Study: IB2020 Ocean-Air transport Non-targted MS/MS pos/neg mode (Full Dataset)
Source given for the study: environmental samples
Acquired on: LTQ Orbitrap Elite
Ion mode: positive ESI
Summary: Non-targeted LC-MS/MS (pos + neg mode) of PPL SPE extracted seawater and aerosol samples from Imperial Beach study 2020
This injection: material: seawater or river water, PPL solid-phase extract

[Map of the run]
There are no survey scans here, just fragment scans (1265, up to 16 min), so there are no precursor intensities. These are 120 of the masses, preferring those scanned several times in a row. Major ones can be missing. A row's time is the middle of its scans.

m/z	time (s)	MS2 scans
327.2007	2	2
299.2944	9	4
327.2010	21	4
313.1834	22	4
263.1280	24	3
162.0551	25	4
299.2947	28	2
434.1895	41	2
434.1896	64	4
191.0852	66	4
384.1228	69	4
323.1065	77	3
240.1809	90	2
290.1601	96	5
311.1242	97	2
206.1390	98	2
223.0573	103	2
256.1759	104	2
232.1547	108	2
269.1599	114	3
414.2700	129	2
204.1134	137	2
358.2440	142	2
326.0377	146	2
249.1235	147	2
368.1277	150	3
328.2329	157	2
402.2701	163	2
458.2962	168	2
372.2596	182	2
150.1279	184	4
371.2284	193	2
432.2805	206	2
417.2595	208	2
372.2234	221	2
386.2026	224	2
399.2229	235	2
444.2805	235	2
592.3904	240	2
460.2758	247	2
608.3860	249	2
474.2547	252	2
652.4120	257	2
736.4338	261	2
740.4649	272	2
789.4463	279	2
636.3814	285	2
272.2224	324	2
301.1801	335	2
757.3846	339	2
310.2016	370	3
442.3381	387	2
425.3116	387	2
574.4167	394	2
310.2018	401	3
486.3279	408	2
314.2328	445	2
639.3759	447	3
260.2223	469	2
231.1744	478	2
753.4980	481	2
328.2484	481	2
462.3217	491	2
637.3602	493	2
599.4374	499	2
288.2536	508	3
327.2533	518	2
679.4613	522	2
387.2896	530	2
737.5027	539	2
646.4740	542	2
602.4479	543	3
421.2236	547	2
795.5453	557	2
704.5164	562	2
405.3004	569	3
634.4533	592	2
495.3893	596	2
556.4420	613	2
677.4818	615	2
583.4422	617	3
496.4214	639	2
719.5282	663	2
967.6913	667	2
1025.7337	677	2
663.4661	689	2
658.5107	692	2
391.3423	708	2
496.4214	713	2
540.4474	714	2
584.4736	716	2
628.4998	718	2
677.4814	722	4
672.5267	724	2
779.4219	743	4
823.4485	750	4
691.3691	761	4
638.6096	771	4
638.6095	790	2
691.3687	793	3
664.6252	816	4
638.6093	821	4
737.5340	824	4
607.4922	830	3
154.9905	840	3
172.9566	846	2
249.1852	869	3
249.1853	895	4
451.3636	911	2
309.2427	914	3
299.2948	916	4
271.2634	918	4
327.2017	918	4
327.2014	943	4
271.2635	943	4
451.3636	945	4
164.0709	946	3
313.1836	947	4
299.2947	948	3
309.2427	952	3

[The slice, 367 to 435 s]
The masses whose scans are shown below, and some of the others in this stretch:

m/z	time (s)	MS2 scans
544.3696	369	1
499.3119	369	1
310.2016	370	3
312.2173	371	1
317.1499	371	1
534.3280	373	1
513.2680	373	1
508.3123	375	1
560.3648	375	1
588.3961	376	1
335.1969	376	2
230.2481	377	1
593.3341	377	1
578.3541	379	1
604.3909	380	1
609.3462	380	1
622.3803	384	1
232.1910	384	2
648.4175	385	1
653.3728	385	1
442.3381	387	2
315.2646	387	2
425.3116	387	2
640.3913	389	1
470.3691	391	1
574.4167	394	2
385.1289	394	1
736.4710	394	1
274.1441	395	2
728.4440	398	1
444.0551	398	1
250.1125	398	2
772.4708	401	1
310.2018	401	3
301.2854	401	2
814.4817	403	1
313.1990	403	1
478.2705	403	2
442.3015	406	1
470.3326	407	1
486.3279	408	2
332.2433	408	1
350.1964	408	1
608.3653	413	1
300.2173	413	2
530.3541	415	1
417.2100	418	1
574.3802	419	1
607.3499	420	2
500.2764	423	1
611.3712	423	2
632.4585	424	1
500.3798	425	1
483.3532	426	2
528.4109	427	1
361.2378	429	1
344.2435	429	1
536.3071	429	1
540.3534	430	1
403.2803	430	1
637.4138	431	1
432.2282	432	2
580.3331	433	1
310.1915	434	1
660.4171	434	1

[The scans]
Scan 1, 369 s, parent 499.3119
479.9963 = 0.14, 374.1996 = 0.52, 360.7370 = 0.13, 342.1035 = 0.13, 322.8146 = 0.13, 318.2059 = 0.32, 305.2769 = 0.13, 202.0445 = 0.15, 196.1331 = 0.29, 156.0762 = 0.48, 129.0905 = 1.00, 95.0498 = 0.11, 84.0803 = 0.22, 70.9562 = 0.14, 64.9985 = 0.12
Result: Fragments with one fitting formula: 156.0762 C6H10N3O2+, 129.0905 C7H13O2+, 84.0803 C5H10N+. Often a marker: 84.0803 (lysine or pipecolate immonium); isomers are possible.

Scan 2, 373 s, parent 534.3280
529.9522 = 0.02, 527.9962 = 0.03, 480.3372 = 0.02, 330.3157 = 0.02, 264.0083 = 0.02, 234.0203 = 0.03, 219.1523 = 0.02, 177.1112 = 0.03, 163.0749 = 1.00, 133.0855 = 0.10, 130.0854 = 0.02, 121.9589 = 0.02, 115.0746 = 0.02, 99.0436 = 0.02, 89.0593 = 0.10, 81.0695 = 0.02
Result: Ion formula probably C26H48NO10+. Another ion of the same compound would help confirm this. Estimated probability 0.79.
Peak assignments: 89.0593 C4H9O2+; 133.0855 C6H13O3+; 163.0749 C10H11O2+

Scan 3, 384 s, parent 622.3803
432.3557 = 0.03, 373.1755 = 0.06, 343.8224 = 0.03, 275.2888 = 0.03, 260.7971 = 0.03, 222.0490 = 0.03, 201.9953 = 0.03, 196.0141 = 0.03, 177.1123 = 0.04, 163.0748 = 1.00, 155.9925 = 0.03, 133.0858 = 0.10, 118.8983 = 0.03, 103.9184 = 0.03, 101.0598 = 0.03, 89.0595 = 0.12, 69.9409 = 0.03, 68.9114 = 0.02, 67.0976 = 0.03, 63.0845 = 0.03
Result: Ion formula probably C30H56NO12+. Another ion of the same compound would help confirm this. Estimated probability 0.83.
Peak assignments: 89.0595 C4H9O2+; 133.0858 C6H13O3+; 163.0748 C10H11O2+; 177.1123 C8H17O4+

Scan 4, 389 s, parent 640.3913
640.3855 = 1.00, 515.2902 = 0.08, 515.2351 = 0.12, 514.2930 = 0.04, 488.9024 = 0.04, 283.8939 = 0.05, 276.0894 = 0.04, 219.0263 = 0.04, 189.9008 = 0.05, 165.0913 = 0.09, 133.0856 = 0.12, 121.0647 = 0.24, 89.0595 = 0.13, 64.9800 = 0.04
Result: Ion formula probably C30H58NO13+. Estimated probability 0.79.
Peak assignments: 89.0595 C4H9O2+; 121.0647 C8H9O+; 133.0856 C6H13O3+; 165.0913 C10H13O2+; 640.3855 C30H58NO13+ (precursor)

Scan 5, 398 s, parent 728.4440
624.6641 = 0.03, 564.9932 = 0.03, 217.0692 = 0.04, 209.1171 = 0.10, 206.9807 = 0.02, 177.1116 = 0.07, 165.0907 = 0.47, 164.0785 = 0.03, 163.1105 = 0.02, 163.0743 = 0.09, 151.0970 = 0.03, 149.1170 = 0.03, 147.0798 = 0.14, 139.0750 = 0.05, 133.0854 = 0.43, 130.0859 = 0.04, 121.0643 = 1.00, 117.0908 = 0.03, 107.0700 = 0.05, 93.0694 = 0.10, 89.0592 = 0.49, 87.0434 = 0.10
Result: Tentatively OCCOCCOCCOCCOCCOCCOCCOCCOCCOCCOCCOCCOCCOCCOc1ccccc1 (C34H62O15, [M+NH4]+). Estimated probability 0.62. Likely class: Phenol ethers.
Chance of each structure for C34H62O15 [M+NH4]+: OCCOCCOCCOCCOCCOCCOCCOCCOCCOCCOCCOCCOCCOCCOc1ccccc1: 62%; not listed: 38%
Peak assignments: 87.0434 C4H7O2+; 89.0592 C4H9O2+; 93.0694 C7H9+; 107.0700 C4H11O3+; 121.0643 C8H9O+; 133.0854 C6H13O3+; 139.0750 C8H11O2+; 147.0798 C10H11O+; 163.0743 C10H11O2+; 165.0907 C10H13O2+; 177.1116 C8H17O4+; 209.1171 C12H17O3+

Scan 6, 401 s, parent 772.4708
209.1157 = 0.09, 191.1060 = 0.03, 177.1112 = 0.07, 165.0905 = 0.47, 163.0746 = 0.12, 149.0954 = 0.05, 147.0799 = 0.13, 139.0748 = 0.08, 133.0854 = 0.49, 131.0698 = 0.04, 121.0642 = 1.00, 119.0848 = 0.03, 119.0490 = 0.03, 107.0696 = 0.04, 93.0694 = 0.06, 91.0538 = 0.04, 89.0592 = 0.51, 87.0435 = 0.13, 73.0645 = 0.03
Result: Likely OCCOCCOCCOCCOCCOCCOCCOCCOCCOCCOCCOCCOCCOCCOCCOc1ccccc1 (C36H66O16, [M+NH4]+). Estimated probability 0.72. Likely class: Phenol ethers.
Chance of each structure for C36H66O16 [M+NH4]+: OCCOCCOCCOCCOCCOCCOCCOCCOCCOCCOCCOCCOCCOCCOCCOc1ccccc1: 72%; not listed: 28%
Peak assignments: 87.0435 C4H7O2+; 89.0592 C4H9O2+; 93.0694 C7H9+; 121.0642 C8H9O+; 131.0698 C6H11O3+; 133.0854 C6H13O3+; 139.0748 C8H11O2+; 147.0799 C10H11O+; 149.0954 C10H13O+; 163.0746 C10H11O2+; 165.0905 C10H13O2+; 177.1112 C8H17O4+; 209.1157 C12H17O3+

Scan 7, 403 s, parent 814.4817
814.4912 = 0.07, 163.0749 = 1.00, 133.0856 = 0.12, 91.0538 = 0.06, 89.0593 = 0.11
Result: Ion formula probably C36H73NNaO17+. Another ion of the same compound would help confirm this. Estimated probability 0.57.
Peak assignments: 89.0593 C4H9O2+; 91.0538 C7H7+; 133.0856 C6H13O3+; 163.0749 C10H11O2+

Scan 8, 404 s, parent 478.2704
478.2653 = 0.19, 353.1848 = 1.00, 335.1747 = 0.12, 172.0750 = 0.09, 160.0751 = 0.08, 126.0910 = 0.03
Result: C28H36N3O4+; most likely C28H35N3O4 as [M+H]+. No structure assigned. Estimated probability 0.82.
Peak assignments: 160.0751 C10H10NO+; 172.0750 C11H10NO+; 335.1747 C21H23N2O2+; 353.1848 C21H25N2O3+; 478.2653 C28H36N3O4+ (precursor)

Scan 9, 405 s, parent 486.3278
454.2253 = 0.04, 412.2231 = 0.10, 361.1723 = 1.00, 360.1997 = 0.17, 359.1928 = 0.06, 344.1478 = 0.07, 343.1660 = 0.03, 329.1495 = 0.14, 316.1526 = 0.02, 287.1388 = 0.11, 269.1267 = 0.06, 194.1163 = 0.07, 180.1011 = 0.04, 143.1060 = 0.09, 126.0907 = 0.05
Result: Composition C22H48NO10+; not identified further. This scan alone may not settle the call. Much of the strong signal is not assigned to this ion.

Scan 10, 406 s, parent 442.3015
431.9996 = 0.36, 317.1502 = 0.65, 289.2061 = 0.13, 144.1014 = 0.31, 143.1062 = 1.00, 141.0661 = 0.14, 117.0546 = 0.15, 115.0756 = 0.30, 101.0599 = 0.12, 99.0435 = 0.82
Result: Ion formula probably C20H44NO9+. This spectrum alone may not be enough to confirm it. Estimated probability 0.69.
Peak assignments: 99.0435 C5H7O2+; 101.0599 C5H9O2+; 115.0756 C6H11O2+; 117.0546 C5H9O3+; 143.1062 C8H15O2+

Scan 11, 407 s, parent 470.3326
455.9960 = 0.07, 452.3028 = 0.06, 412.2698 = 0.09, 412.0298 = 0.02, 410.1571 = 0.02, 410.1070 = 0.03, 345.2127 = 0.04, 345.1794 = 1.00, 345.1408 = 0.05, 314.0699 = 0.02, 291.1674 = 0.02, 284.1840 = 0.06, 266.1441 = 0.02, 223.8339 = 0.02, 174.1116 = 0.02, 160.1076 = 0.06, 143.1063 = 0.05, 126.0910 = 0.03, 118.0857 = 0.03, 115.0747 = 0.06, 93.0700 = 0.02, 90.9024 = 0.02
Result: Fragments with one fitting formula: 160.1076 C6H14N3O2+, 115.0747 C6H11O2+.

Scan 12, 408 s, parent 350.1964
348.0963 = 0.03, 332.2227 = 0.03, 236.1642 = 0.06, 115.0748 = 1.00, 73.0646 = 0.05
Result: Ion formula probably C19H28NO5+. Estimated probability 0.73.
Peak assignments: 73.0646 C4H9O+; 115.0748 C6H11O2+; 236.1642 C14H22NO2+

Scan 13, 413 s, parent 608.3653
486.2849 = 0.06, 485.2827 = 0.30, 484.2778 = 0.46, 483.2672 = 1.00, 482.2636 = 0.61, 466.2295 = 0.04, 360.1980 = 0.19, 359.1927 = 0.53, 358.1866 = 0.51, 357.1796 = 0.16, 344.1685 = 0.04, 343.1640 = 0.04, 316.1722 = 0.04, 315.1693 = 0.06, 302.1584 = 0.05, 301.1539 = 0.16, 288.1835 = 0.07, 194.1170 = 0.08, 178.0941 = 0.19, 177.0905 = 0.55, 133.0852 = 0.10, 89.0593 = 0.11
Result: Fragments with one fitting formula: 133.0852 C6H13O3+, 89.0593 C4H9O2+.

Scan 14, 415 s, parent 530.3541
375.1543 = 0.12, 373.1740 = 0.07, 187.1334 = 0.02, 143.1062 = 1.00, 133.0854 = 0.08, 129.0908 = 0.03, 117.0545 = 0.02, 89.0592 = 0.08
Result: Tentatively CCCCCC(=O)OCCOCCOCCOCCOCCOCCOCCOCCOCCO (C24H48O11, [M+NH4]+). Estimated probability 0.65.
Chance of each structure for C24H48O11 [M+NH4]+: CCCCCC(=O)OCCOCCOCCOCCOCCOCCOCCOCCOCCO: 65%; not listed: 35%
Peak assignments: 89.0592 C4H9O2+; 133.0854 C6H13O3+; 143.1062 C8H15O2+

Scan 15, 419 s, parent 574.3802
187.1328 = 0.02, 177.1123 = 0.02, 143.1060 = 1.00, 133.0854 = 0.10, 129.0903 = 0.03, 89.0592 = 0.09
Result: Likely CCCCCC(=O)OCCOCCOCCOCCOCCOCCOCCOCCOCCOCCO (C26H52O12, [M+NH4]+). Estimated probability 0.73. Likely class: Fatty Acyls.
Chance of each structure for C26H52O12 [M+NH4]+: CCCCCC(=O)OCCOCCOCCOCCOCCOCCOCCOCCOCCOCCO: 73%; not listed: 27%
Peak assignments: 89.0592 C4H9O2+; 133.0854 C6H13O3+; 143.1060 C8H15O2+

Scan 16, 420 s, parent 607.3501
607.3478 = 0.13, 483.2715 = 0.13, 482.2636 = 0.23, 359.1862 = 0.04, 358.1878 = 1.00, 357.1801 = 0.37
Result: Ion formula probably C34H47N4O6+. Estimated probability 0.69.
Chance of each structure for C34H46N4O6 [M+H]+: CCC1=C(C)C(Cc2[nH]c(C=C3N=C(CC4NC(=O)C(C)C4CC)C(C)=C3CCC(=O)O)c(CCC(=O)OC)c2C)NC1=O (in silico): 14%; CCC1=C(C)C(Cc2[nH]c(C=C3N=C(CC4NC(=O)C(C)C4CC)C(C)=C3CCC(=O)OC)c(CCC(=O)O)c2C)NC1=O (in silico): 3%; not listed: 83%
Peak assignments: 357.1801 C20H25N2O4+; 358.1878 C20H26N2O4+•; 482.2636 C27H36N3O5+; 483.2715 C29H39O6+; 607.3478 C34H47N4O6+ (precursor)

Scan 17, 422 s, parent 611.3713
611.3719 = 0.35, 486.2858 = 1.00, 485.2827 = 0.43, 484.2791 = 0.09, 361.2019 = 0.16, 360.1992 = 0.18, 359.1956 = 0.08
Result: Ion formula probably C34H49N4O6+. What was isolated is the M+2 isotope of that ion. Estimated probability 0.52.

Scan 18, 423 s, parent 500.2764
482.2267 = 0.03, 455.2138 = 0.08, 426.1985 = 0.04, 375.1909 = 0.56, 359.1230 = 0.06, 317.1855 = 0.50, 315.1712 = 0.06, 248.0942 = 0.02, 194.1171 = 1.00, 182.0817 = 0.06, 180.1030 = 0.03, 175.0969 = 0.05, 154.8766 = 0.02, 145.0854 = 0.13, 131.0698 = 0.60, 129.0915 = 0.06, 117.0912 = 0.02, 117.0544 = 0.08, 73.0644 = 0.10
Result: Ion formula probably C27H38N3O6+. Estimated probability 0.51.
Peak assignments: 73.0644 C4H9O+; 117.0544 C5H9O3+; 131.0698 C6H11O3+; 145.0854 C7H13O3+; 194.1171 C11H16NO2+; 317.1855 C18H25N2O3+; 359.1230 C18H19N2O6+; 375.1909 C20H27N2O5+

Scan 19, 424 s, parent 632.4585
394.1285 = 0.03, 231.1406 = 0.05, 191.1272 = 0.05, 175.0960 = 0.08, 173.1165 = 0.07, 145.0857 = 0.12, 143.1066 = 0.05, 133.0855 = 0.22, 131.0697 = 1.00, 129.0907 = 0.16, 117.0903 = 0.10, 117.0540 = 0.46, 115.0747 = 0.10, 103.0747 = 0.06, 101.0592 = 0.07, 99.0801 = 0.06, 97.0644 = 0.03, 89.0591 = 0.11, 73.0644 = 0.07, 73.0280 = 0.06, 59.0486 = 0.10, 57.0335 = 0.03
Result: Ion formula probably C30H66NO12+. Estimated probability 0.68.
Peak assignments: 59.0486 C3H7O+; 73.0280 C3H5O2+; 73.0644 C4H9O+; 89.0591 C4H9O2+; 99.0801 C6H11O+; 101.0592 C5H9O2+; 103.0747 C5H11O2+; 115.0747 C6H11O2+; 117.0540 C5H9O3+; 117.0903 C6H13O2+; 129.0907 C7H13O2+; 131.0697 C6H11O3+; 133.0855 C6H13O3+; 143.1066 C8H15O2+; 145.0857 C7H13O3+; 173.1165 C9H17O3+; 175.0960 C8H15O4+; 191.1272 C9H19O4+

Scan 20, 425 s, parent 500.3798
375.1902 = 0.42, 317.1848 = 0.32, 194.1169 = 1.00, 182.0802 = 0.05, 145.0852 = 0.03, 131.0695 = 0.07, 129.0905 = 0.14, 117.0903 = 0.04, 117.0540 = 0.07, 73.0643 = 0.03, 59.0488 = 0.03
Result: Ion formula probably C24H54NO9+. This scan alone may not settle the call. Estimated probability 0.74.
Peak assignments: 117.0540 C5H9O3+; 117.0903 C6H13O2+; 129.0905 C7H13O2+; 131.0695 C6H11O3+; 182.0802 C9H12NO3+; 194.1169 C11H16NO2+

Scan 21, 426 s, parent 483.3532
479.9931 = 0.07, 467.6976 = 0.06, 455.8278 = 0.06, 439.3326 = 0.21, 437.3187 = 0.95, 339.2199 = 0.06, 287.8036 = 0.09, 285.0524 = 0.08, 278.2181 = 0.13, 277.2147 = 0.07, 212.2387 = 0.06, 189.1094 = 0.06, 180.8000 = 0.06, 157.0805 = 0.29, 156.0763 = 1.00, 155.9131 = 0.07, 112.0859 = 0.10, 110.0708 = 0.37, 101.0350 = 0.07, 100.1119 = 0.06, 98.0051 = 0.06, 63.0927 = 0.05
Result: Ion formula probably C24H51O9+. This scan alone may not settle the call.

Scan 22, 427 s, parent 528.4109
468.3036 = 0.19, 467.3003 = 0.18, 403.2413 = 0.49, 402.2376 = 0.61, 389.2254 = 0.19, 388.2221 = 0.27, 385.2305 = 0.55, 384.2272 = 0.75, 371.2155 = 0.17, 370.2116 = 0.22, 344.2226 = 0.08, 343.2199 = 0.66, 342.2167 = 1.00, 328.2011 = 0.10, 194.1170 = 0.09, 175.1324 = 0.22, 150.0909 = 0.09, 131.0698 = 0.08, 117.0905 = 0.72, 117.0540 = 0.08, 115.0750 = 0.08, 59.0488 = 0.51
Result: C26H58NO9+; most likely C26H54O9 as [M+NH4]+. No structure assigned. Much of the strong signal is not assigned to this ion.

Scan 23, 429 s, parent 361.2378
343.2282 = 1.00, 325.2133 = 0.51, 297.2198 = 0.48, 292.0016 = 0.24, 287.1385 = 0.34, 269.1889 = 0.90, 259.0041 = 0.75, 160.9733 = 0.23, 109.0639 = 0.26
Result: C22H33O4+; most likely C22H32O4 as [M+H]+. No structure assigned.

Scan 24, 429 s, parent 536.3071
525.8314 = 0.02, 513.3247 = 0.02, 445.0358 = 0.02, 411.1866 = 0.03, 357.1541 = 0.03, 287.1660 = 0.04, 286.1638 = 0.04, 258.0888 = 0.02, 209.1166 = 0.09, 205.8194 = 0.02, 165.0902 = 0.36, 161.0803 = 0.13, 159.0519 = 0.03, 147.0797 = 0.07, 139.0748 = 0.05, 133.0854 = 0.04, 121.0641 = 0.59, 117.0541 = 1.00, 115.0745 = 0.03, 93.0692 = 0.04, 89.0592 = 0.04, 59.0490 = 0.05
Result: Tentatively COC(=O)COCCOCCOCCOCCOCCOCCOCCOCCOc1ccccc1 (C25H42O11, [M+NH4]+). Estimated probability 0.55. Likely class: Phenol ethers.
Chance of each structure for C25H42O11 [M+NH4]+: COC(=O)COCCOCCOCCOCCOCCOCCOCCOCCOc1ccccc1: 55%; O=C(O)CCOCCOCCOCCOCCOCCOCCOCCOCCOc1ccccc1: 8%; not listed: 37%
Peak assignments: 59.0490 C3H7O+; 89.0592 C4H9O2+; 117.0541 C5H9O3+; 121.0641 C8H9O+; 139.0748 C8H11O2+; 147.0797 C10H11O+; 161.0803 C7H13O4+; 165.0902 C10H13O2+; 209.1166 C12H17O3+; 286.1638 C14H24NO5+

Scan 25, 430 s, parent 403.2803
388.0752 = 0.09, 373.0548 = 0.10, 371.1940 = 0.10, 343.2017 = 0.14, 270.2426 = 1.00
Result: Tentatively CCCCCCCCCCCC(=O)N(CCO)CCN(CC(=O)O)CC(=O)O or a related isomer (C20H38N2O6, [M+H]+). Estimated probability 0.56.
Peak assignments: 270.2426 C16H32NO2+

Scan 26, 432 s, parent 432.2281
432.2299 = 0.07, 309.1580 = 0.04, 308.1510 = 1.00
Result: Ion formula probably C26H30N3O3+. Estimated probability 0.86.
Peak assignments: 308.1510 C19H20N2O2+•; 432.2299 C26H30N3O3+ (precursor)

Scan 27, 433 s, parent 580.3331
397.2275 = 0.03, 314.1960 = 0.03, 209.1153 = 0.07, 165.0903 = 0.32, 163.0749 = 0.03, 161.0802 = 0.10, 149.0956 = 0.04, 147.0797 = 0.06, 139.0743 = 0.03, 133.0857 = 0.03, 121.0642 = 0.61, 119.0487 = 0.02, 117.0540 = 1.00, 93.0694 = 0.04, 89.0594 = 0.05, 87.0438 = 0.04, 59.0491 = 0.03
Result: Tentatively COC(=O)COCCOCCOCCOCCOCCOCCOCCOCCOCCOc1ccccc1 (C27H46O12, [M+NH4]+). Estimated probability 0.57. Likely class: Phenol ethers.
Chance of each structure for C27H46O12 [M+NH4]+: COC(=O)COCCOCCOCCOCCOCCOCCOCCOCCOCCOc1ccccc1: 57%; O=C(O)CCOCCOCCOCCOCCOCCOCCOCCOCCOCCOc1ccccc1: 6%; not listed: 37%
Peak assignments: 87.0438 C4H7O2+; 89.0594 C4H9O2+; 93.0694 C7H9+; 117.0540 C5H9O3+; 121.0642 C8H9O+; 147.0797 C10H11O+; 149.0956 C10H13O+; 161.0802 C7H13O4+; 165.0903 C10H13O2+

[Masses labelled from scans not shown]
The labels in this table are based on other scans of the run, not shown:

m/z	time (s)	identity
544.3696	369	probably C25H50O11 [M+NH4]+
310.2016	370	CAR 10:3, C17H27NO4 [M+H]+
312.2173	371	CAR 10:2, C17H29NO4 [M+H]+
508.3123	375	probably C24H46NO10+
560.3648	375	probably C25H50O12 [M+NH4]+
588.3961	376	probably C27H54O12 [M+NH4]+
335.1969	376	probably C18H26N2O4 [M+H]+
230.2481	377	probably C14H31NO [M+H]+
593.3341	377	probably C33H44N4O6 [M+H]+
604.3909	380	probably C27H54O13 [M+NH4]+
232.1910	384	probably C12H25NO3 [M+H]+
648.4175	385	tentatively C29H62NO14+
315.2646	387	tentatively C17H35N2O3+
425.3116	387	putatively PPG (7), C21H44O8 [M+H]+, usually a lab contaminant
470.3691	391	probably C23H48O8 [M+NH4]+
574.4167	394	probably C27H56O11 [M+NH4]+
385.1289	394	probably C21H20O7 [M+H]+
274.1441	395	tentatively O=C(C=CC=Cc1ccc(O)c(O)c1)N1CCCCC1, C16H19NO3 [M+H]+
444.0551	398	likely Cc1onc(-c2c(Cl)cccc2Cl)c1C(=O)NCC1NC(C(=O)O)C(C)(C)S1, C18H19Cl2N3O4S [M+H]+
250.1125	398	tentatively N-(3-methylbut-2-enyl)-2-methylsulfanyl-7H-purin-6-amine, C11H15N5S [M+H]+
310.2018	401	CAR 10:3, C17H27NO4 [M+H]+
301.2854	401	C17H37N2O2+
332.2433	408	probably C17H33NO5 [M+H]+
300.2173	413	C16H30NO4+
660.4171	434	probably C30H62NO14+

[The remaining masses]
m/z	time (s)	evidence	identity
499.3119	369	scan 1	unassigned
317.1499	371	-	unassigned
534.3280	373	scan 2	tentatively C26H48NO10+
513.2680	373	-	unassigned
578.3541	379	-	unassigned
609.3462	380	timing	probably [M+Na]+ of the molecule that gives 604.3909 (C27H54O13)
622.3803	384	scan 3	tentatively C30H56NO12+
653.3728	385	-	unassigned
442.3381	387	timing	probably [M+NH4]+ of the molecule that gives 425.3116 (putatively PPG (7)), usually a lab contaminant
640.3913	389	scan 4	tentatively C30H58NO13+
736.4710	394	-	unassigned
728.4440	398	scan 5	tentatively OCCOCCOCCOCCOCCOCCOCCOCCOCCOCCOCCOCCOCCOCCOc1ccccc1, C34H62O15 [M+NH4]+, usually a lab contaminant
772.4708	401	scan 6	likely OCCOCCOCCOCCOCCOCCOCCOCCOCCOCCOCCOCCOCCOCCOCCOc1ccccc1, C36H66O16 [M+NH4]+, usually a lab contaminant
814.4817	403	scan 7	tentatively C36H73NNaO17+
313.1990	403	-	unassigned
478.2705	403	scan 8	probably C28H35N3O4 [M+H]+
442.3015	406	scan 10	tentatively C20H44NO9+
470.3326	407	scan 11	unassigned
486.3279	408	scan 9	probably C22H48NO10+ (the spectrum may be mixed)
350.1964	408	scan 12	tentatively C19H28NO5+
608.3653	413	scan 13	unassigned
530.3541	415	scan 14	tentatively CCCCCC(=O)OCCOCCOCCOCCOCCOCCOCCOCCOCCO, C24H48O11 [M+NH4]+, usually a lab contaminant
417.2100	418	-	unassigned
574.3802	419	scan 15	likely CCCCCC(=O)OCCOCCOCCOCCOCCOCCOCCOCCOCCOCCO, C26H52O12 [M+NH4]+, usually a lab contaminant
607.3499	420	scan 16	tentatively C34H47N4O6+
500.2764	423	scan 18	tentatively C27H38N3O6+
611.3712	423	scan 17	perhaps an isotope peak of C34H49N4O6+
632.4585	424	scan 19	tentatively C30H66NO12+
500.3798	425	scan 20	tentatively C24H54NO9+
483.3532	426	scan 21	tentatively C24H51O9+
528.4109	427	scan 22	probably C26H54O9 [M+NH4]+ (the spectrum may be mixed)
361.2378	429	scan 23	probably C22H32O4 [M+H]+
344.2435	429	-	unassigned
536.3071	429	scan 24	tentatively COC(=O)COCCOCCOCCOCCOCCOCCOCCOCCOc1ccccc1, C25H42O11 [M+NH4]+, usually a lab contaminant
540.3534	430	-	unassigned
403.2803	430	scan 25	tentatively CCCCCCCCCCCC(=O)N(CCO)CCN(CC(=O)O)CC(=O)O or an isomer, C20H38N2O6 [M+H]+, usually a lab contaminant
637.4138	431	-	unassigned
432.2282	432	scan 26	tentatively C26H30N3O3+
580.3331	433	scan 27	tentatively COC(=O)COCCOCCOCCOCCOCCOCCOCCOCCOCCOc1ccccc1, C27H46O12 [M+NH4]+, usually a lab contaminant
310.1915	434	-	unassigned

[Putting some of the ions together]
- At 380 s, 2 masses probably come from one molecule, C27H54O13: 604.3909 [M+NH4]+ and 609.3462 [M+Na]+.
- At 387 s, 2 masses probably come from one molecule, putatively PPG (7) (C21H44O8), usually a lab contaminant: 425.3116 [M+H]+ and 442.3381 [M+NH4]+.